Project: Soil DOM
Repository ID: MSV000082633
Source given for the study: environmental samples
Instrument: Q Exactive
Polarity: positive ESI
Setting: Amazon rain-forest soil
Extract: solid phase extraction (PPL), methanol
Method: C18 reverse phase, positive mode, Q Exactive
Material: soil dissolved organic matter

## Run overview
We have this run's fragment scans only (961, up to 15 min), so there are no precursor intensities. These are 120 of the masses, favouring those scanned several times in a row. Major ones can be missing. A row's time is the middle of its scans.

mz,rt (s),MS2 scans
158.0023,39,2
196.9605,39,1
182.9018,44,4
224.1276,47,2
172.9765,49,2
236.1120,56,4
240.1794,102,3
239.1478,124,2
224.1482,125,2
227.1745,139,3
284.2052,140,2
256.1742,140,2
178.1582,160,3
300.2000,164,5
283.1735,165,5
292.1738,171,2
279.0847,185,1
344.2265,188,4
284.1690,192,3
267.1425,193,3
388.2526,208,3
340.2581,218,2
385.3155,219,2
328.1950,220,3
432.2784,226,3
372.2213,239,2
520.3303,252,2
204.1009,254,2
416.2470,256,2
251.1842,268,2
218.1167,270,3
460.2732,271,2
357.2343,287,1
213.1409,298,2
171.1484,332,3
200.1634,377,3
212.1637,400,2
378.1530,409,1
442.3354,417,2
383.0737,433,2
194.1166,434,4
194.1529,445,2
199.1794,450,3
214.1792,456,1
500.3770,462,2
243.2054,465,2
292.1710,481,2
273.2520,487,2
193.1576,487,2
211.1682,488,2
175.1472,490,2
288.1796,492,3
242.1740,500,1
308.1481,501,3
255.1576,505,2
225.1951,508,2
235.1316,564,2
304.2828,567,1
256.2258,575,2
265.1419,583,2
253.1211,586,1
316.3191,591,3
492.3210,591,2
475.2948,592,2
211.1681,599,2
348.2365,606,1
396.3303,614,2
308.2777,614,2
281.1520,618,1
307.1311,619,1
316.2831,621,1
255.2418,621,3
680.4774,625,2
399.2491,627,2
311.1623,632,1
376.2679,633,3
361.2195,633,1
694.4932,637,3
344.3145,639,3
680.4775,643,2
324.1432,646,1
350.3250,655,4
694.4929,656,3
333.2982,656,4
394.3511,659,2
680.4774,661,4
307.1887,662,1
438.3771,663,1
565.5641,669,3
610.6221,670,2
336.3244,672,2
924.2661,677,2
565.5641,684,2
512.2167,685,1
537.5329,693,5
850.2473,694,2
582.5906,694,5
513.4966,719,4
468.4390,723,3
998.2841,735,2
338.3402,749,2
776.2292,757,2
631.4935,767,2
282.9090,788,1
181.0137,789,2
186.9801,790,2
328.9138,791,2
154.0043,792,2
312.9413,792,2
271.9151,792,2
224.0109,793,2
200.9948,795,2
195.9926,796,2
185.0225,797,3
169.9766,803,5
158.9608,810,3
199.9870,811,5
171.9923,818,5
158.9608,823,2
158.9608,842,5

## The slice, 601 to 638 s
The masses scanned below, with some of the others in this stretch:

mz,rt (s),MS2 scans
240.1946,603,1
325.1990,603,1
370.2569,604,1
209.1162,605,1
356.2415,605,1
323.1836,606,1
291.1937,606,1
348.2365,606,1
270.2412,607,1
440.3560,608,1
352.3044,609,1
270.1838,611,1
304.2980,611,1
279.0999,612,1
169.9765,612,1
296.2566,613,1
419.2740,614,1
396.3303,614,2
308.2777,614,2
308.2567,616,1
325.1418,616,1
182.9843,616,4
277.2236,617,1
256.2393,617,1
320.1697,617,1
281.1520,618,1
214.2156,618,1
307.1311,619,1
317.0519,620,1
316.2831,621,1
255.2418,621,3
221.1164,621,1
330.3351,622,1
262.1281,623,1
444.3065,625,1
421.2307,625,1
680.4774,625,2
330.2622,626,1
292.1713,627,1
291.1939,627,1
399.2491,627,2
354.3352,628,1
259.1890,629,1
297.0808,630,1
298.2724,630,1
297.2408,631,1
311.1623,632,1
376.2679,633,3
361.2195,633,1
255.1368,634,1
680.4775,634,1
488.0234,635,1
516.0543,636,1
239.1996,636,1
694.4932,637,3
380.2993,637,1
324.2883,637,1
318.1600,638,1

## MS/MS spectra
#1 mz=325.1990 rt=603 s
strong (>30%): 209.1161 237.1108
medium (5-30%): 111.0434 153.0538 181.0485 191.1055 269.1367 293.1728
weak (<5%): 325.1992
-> Ion C18H29O5+, likely [M+H]+ of C18H28O5; structure open.
Peak assignments: 111.0434 C6H7O2+; 153.0538 C8H9O3+; 181.0485 C9H9O4+; 191.1055 C12H15O2+; 209.1161 C12H17O3+; 237.1108 C13H17O4+ loss of C5H12O; 269.1367 C14H21O5+ loss of C4H8; 293.1728 C17H25O4+ loss of CH4O; 325.1992 C18H29O5+ precursor

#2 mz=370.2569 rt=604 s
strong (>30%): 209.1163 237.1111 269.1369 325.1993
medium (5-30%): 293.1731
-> Ion formula probably C20H36NO5+.
Peak assignments: 209.1163 C12H17O3+; 269.1369 C14H21O5+; 293.1731 C17H25O4+; 325.1993 C18H29O5+ loss of C2H7N

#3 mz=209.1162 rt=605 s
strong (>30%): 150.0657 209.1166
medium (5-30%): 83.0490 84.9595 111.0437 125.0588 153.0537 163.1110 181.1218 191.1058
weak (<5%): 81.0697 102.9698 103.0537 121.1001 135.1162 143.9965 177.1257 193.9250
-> The ion is C12H17O3+. May be an in-source fragment.
Peak assignments: 81.0697 C6H9+; 83.0490 C5H7O+; 103.0537 C8H7+; 111.0437 C6H7O2+ loss of C6H10O; 121.1001 C9H13+ loss of C3H4O3; 125.0588 C7H9O2+ loss of C5H8O; 135.1162 C10H15+ loss of C2H2O3; 153.0537 C8H9O3+ loss of C4H8; 163.1110 C11H15O+ loss of CH2O2; 181.1218 C11H17O2+ loss of CO; 191.1058 C12H15O2+ loss of H2O; 209.1166 C12H17O3+ precursor

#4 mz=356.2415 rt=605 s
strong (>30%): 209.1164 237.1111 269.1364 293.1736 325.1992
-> Ion formula probably C19H34NO5+. Another ion of the same compound would help confirm this.
Peak assignments: 209.1164 C12H17O3+; 269.1364 C14H21O5+ loss of C5H13N; 293.1736 C17H25O4+; 325.1992 C18H29O5+ loss of CH5N

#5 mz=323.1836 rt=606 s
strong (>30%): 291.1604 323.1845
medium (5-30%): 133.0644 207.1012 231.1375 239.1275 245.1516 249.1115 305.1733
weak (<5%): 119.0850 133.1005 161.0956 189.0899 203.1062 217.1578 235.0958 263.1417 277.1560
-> Ion C18H27O5+, likely [M+H]+ of C18H26O5; structure open.
Peak assignments: 119.0850 C9H11+; 133.0644 C9H9O+; 133.1005 C10H13+; 161.0956 C11H13O+; 189.0899 C12H13O2+; 203.1062 C13H15O2+; 207.1012 C12H15O3+; 217.1578 C15H21O+; 231.1375 C15H19O2+ loss of C3H8O3; 235.0958 C13H15O4+ loss of C5H12O; 239.1275 C13H19O4+ loss of C5H8O; 249.1115 C14H17O4+ loss of C4H10O; 305.1733 C18H25O4+ loss of H2O; 323.1845 C18H27O5+ precursor

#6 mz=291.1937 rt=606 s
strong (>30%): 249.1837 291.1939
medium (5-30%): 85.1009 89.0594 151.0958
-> Ion C18H27O3+, likely [M+H]+ of C18H26O3; structure open.
Peak assignments: 85.1009 C6H13+; 249.1837 C16H25O2+ loss of C2H2O; 291.1939 C18H27O3+ precursor

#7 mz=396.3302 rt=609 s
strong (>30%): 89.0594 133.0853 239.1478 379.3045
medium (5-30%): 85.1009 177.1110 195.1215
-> Tentatively 2-[2-[2-[2-(2-decoxyethoxy)ethoxy]ethoxy]ethoxy]ethanol, CCCCCCCCCCOCCOCCOCCOCCOCCO or a related isomer (C20H42O6, [M+NH4]+).
Peak assignments: 85.1009 C6H13+; 89.0594 C4H9O2+; 133.0853 C6H13O3+; 177.1110 C8H17O4+; 195.1215 C8H19O5+; 239.1478 C10H23O6+; 379.3045 C20H43O6+ loss of NH3

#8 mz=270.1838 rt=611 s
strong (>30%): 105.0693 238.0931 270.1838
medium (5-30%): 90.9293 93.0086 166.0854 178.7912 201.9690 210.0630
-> Ion formula probably C18H24NO+.

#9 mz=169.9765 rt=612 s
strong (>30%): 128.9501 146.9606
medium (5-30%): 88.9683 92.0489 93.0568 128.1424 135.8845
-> Likely inorganic or metal-containing ion.

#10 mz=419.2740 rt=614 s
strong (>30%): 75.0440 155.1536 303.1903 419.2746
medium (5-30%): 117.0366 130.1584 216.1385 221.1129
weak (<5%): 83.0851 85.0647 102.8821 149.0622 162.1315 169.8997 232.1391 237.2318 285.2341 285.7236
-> Small ions: 155.1536 C9H19N2+, 130.1584 C8H20N+, 85.0647 C5H9O+, 83.0851 C6H11+, 75.0440 C3H7O2+. Ranked ion formulas (unconfirmed): C20H39N2O7+ 0.11.

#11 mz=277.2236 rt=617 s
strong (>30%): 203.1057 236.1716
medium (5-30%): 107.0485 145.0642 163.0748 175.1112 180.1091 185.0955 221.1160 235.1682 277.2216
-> The ion is C15H30N2NaO+. Another ion of the same compound would help confirm this. Some main peaks are unassigned, so the spectrum may be mixed.

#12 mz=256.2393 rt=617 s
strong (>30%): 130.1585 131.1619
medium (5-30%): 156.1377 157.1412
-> Small ions: 156.1377 C9H18NO+, 130.1585 C8H20N+.

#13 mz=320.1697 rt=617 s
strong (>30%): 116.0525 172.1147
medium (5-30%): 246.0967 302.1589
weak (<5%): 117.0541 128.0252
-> Ion formula probably C15H30NO2S2+.
Peak assignments: 116.0525 C5H10NS+; 172.1147 C9H18NS+; 246.0967 C11H20NOS2+ loss of C4H10O; 302.1589 C15H28NOS2+ loss of H2O
Chance of each structure for C15H29NO2S2 [M+H]+: 0.12 butyl 2-(dibutylcarbamothioylsulfanyl)acetate, CCCCOC(=O)CSC(=S)N(CCCC)CCCC; 0.88 none of these

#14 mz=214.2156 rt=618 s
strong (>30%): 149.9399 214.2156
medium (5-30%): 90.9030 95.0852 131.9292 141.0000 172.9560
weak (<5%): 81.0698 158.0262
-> Likely inorganic or metal-containing ion.

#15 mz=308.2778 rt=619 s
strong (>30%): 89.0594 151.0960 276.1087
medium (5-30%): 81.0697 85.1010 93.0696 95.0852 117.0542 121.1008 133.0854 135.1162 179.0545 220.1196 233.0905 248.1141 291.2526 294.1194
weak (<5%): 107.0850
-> Tentatively 2-[2-(2-decoxyethoxy)ethoxy]ethanol, CCCCCCCCCCOCCOCCOCCO or a related isomer (C16H34O4, [M+NH4]+).
Peak assignments: 81.0697 C6H9+; 85.1010 C6H13+; 93.0696 C7H9+; 95.0852 C7H11+; 107.0850 C8H11+; 117.0542 C5H9O3+; 121.1008 C9H13+; 135.1162 C10H15+; 151.0960 C6H15O4+; 291.2526 C16H35O4+ loss of NH3

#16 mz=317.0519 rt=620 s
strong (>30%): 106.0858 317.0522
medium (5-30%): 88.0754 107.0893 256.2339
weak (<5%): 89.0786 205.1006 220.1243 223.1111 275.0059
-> Small ions: 106.0858 C4H12NO2+, 88.0754 C4H10NO+.

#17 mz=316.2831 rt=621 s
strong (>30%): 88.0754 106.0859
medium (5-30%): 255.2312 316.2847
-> [M+H]+ of C18H37NO3; probably N,N-bis(2-hydroxyethyl)tetradecanamide, CCCCCCCCCCCCCC(=O)N(CCO)CCO or a near isomer.
Peak assignments: 88.0754 C4H10NO+; 106.0859 C4H12NO2+; 255.2312 C16H31O2+ loss of C2H7NO; 316.2847 C18H38NO3+ precursor

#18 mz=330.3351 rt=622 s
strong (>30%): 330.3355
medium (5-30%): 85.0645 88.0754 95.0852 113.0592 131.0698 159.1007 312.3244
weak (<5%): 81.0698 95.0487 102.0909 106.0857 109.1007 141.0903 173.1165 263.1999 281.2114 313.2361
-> The ion is C20H44NO2+.
Peak assignments: 81.0698 C6H9+; 85.0645 C5H9O+; 95.0852 C7H11+; 109.1007 C8H13+; 312.3244 C20H42NO+ loss of H2O; 330.3355 C20H44NO2+ precursor

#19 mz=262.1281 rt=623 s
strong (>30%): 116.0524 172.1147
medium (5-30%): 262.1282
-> Ion formula probably C12H24NOS2+.
Peak assignments: 116.0524 C5H10NS+; 172.1147 C9H18NS+ loss of C3H6OS; 262.1282 C12H24NOS2+ precursor
Chance of each structure for C12H23NOS2 [M+H]+: 0.14 CCCCN(CCCC)C(=S)SCC(C)=O (in silico); 0.86 none of these

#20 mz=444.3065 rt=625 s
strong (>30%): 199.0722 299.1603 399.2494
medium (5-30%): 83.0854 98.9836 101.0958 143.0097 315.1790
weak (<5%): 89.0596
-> Ion C20H47NO7P+, likely [M+NH4]+ of C20H43O7P; structure open.
Peak assignments: 83.0854 C6H11+; 89.0596 C4H9O2+; 98.9836 H4O4P+; 101.0958 C6H13O+; 143.0097 C2H8O5P+; 199.0722 C6H16O5P+; 299.1603 C12H28O6P+; 399.2494 C18H40O7P+ loss of C2H7N
Chance of each structure for C20H43O7P [M+NH4]+: 0.10 CCCCCCOCCOP(=O)(OCCOCCCC)OCCOCCCC (in silico); 0.90 none of these

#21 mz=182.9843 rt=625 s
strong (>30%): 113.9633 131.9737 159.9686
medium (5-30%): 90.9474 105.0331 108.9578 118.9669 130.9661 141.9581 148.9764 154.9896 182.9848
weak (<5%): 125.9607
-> Likely inorganic or metal-containing ion.

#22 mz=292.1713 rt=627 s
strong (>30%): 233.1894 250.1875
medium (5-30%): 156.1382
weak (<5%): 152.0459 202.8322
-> Ion formula probably C17H26NOS+. Another ion of the same compound would help confirm this.
Peak assignments: 156.1382 C9H18NO+; 233.1894 C16H25O+ loss of CHNS

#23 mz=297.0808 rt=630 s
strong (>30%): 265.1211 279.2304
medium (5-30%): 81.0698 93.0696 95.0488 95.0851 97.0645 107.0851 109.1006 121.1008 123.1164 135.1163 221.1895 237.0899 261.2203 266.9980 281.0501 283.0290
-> Small ions: 97.0645 C6H9O+, 95.0851 C7H11+, 95.0488 C6H7O+, 93.0696 C7H9+, 81.0698 C6H9+.

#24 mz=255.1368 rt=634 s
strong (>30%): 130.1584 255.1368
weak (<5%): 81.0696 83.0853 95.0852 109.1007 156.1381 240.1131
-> Small ions: 130.1584 C8H20N+, 109.1007 C8H13+, 95.0852 C7H11+.

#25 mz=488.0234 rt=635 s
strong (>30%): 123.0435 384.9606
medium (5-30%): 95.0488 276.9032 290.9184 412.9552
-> Small ions: 123.0435 C7H7O2+, 95.0488 C6H7O+.

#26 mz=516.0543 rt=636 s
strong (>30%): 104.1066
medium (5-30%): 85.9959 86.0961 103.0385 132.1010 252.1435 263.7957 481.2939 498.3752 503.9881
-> Small ions: 132.1010 C6H14NO2+, 104.1066 C5H14NO+, 103.0385 C4H7O3+, 86.0961 C5H12N+. Commonly read as 104.1066 (choline), though other structures fit.

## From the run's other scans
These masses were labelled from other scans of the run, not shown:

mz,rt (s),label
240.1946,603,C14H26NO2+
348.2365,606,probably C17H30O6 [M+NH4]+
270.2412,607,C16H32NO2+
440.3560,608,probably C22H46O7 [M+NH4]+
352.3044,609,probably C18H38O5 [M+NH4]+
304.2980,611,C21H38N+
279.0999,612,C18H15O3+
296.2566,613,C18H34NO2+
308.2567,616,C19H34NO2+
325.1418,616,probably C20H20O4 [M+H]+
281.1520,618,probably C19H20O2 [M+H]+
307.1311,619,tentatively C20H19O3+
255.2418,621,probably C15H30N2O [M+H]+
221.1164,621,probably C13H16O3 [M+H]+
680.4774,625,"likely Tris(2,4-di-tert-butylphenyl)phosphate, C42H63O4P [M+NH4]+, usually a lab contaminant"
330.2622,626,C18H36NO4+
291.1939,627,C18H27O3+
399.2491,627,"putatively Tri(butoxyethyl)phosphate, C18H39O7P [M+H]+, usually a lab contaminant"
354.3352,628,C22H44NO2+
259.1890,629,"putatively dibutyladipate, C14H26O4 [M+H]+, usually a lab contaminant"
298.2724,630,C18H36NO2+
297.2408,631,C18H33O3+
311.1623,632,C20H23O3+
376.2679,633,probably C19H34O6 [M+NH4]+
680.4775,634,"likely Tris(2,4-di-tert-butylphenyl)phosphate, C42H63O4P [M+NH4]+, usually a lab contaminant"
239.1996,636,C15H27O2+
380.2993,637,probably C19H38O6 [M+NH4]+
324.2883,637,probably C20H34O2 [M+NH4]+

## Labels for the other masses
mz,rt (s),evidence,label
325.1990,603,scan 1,probably C18H28O5 [M+H]+
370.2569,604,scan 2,tentatively C20H36NO5+
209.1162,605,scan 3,probably C12H17O3+
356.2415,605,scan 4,tentatively C19H34NO5+
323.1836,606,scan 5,probably C18H26O5 [M+H]+
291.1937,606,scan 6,probably C18H26O3 [M+H]+
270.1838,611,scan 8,tentatively C18H24NO+
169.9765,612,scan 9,probably an inorganic or metal-containing ion
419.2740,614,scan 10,unknown
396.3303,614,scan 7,"tentatively 2-[2-[2-[2-(2-decoxyethoxy)ethoxy]ethoxy]ethoxy]ethanol or an isomer, C20H42O6 [M+NH4]+, usually a lab contaminant"
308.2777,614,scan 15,"tentatively 2-[2-(2-decoxyethoxy)ethoxy]ethanol or an isomer, C16H34O4 [M+NH4]+, usually a lab contaminant"
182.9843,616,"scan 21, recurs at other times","probably an inorganic or metal-containing ion (perhaps background, or a peak's tail)"
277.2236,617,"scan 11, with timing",probably [M+Na]+ of the molecule that gives 255.2418 (C15H30N2O)
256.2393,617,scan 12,unknown
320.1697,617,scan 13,tentatively C15H30NO2S2+
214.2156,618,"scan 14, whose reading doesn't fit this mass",unknown
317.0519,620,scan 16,unknown
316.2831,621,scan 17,"likely N,N-bis(2-hydroxyethyl)tetradecanamide or an isomer, C18H37NO3 [M+H]+, usually a lab contaminant"
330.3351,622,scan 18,C20H44NO2+
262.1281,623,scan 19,tentatively C12H24NOS2+
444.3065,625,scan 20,probably C20H43O7P [M+NH4]+
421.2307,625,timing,"probably [M+Na]+ of the molecule that gives 399.2491 (putatively Tri(butoxyethyl)phosphate), usually a lab contaminant"
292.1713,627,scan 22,tentatively C17H26NOS+
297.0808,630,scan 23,unknown
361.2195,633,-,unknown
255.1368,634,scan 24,unknown
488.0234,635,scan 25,unknown
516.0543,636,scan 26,unknown
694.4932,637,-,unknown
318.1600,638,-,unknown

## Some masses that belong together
- At 621 s, 2 masses probably come from one molecule, C15H30N2O: 255.2418 [M+H]+ and 277.2236 [M+Na]+.
- At 627 s, 2 masses probably come from one molecule, putatively Tri(butoxyethyl)phosphate (C18H39O7P), usually a lab contaminant: 399.2491 [M+H]+ and 421.2307 [M+Na]+.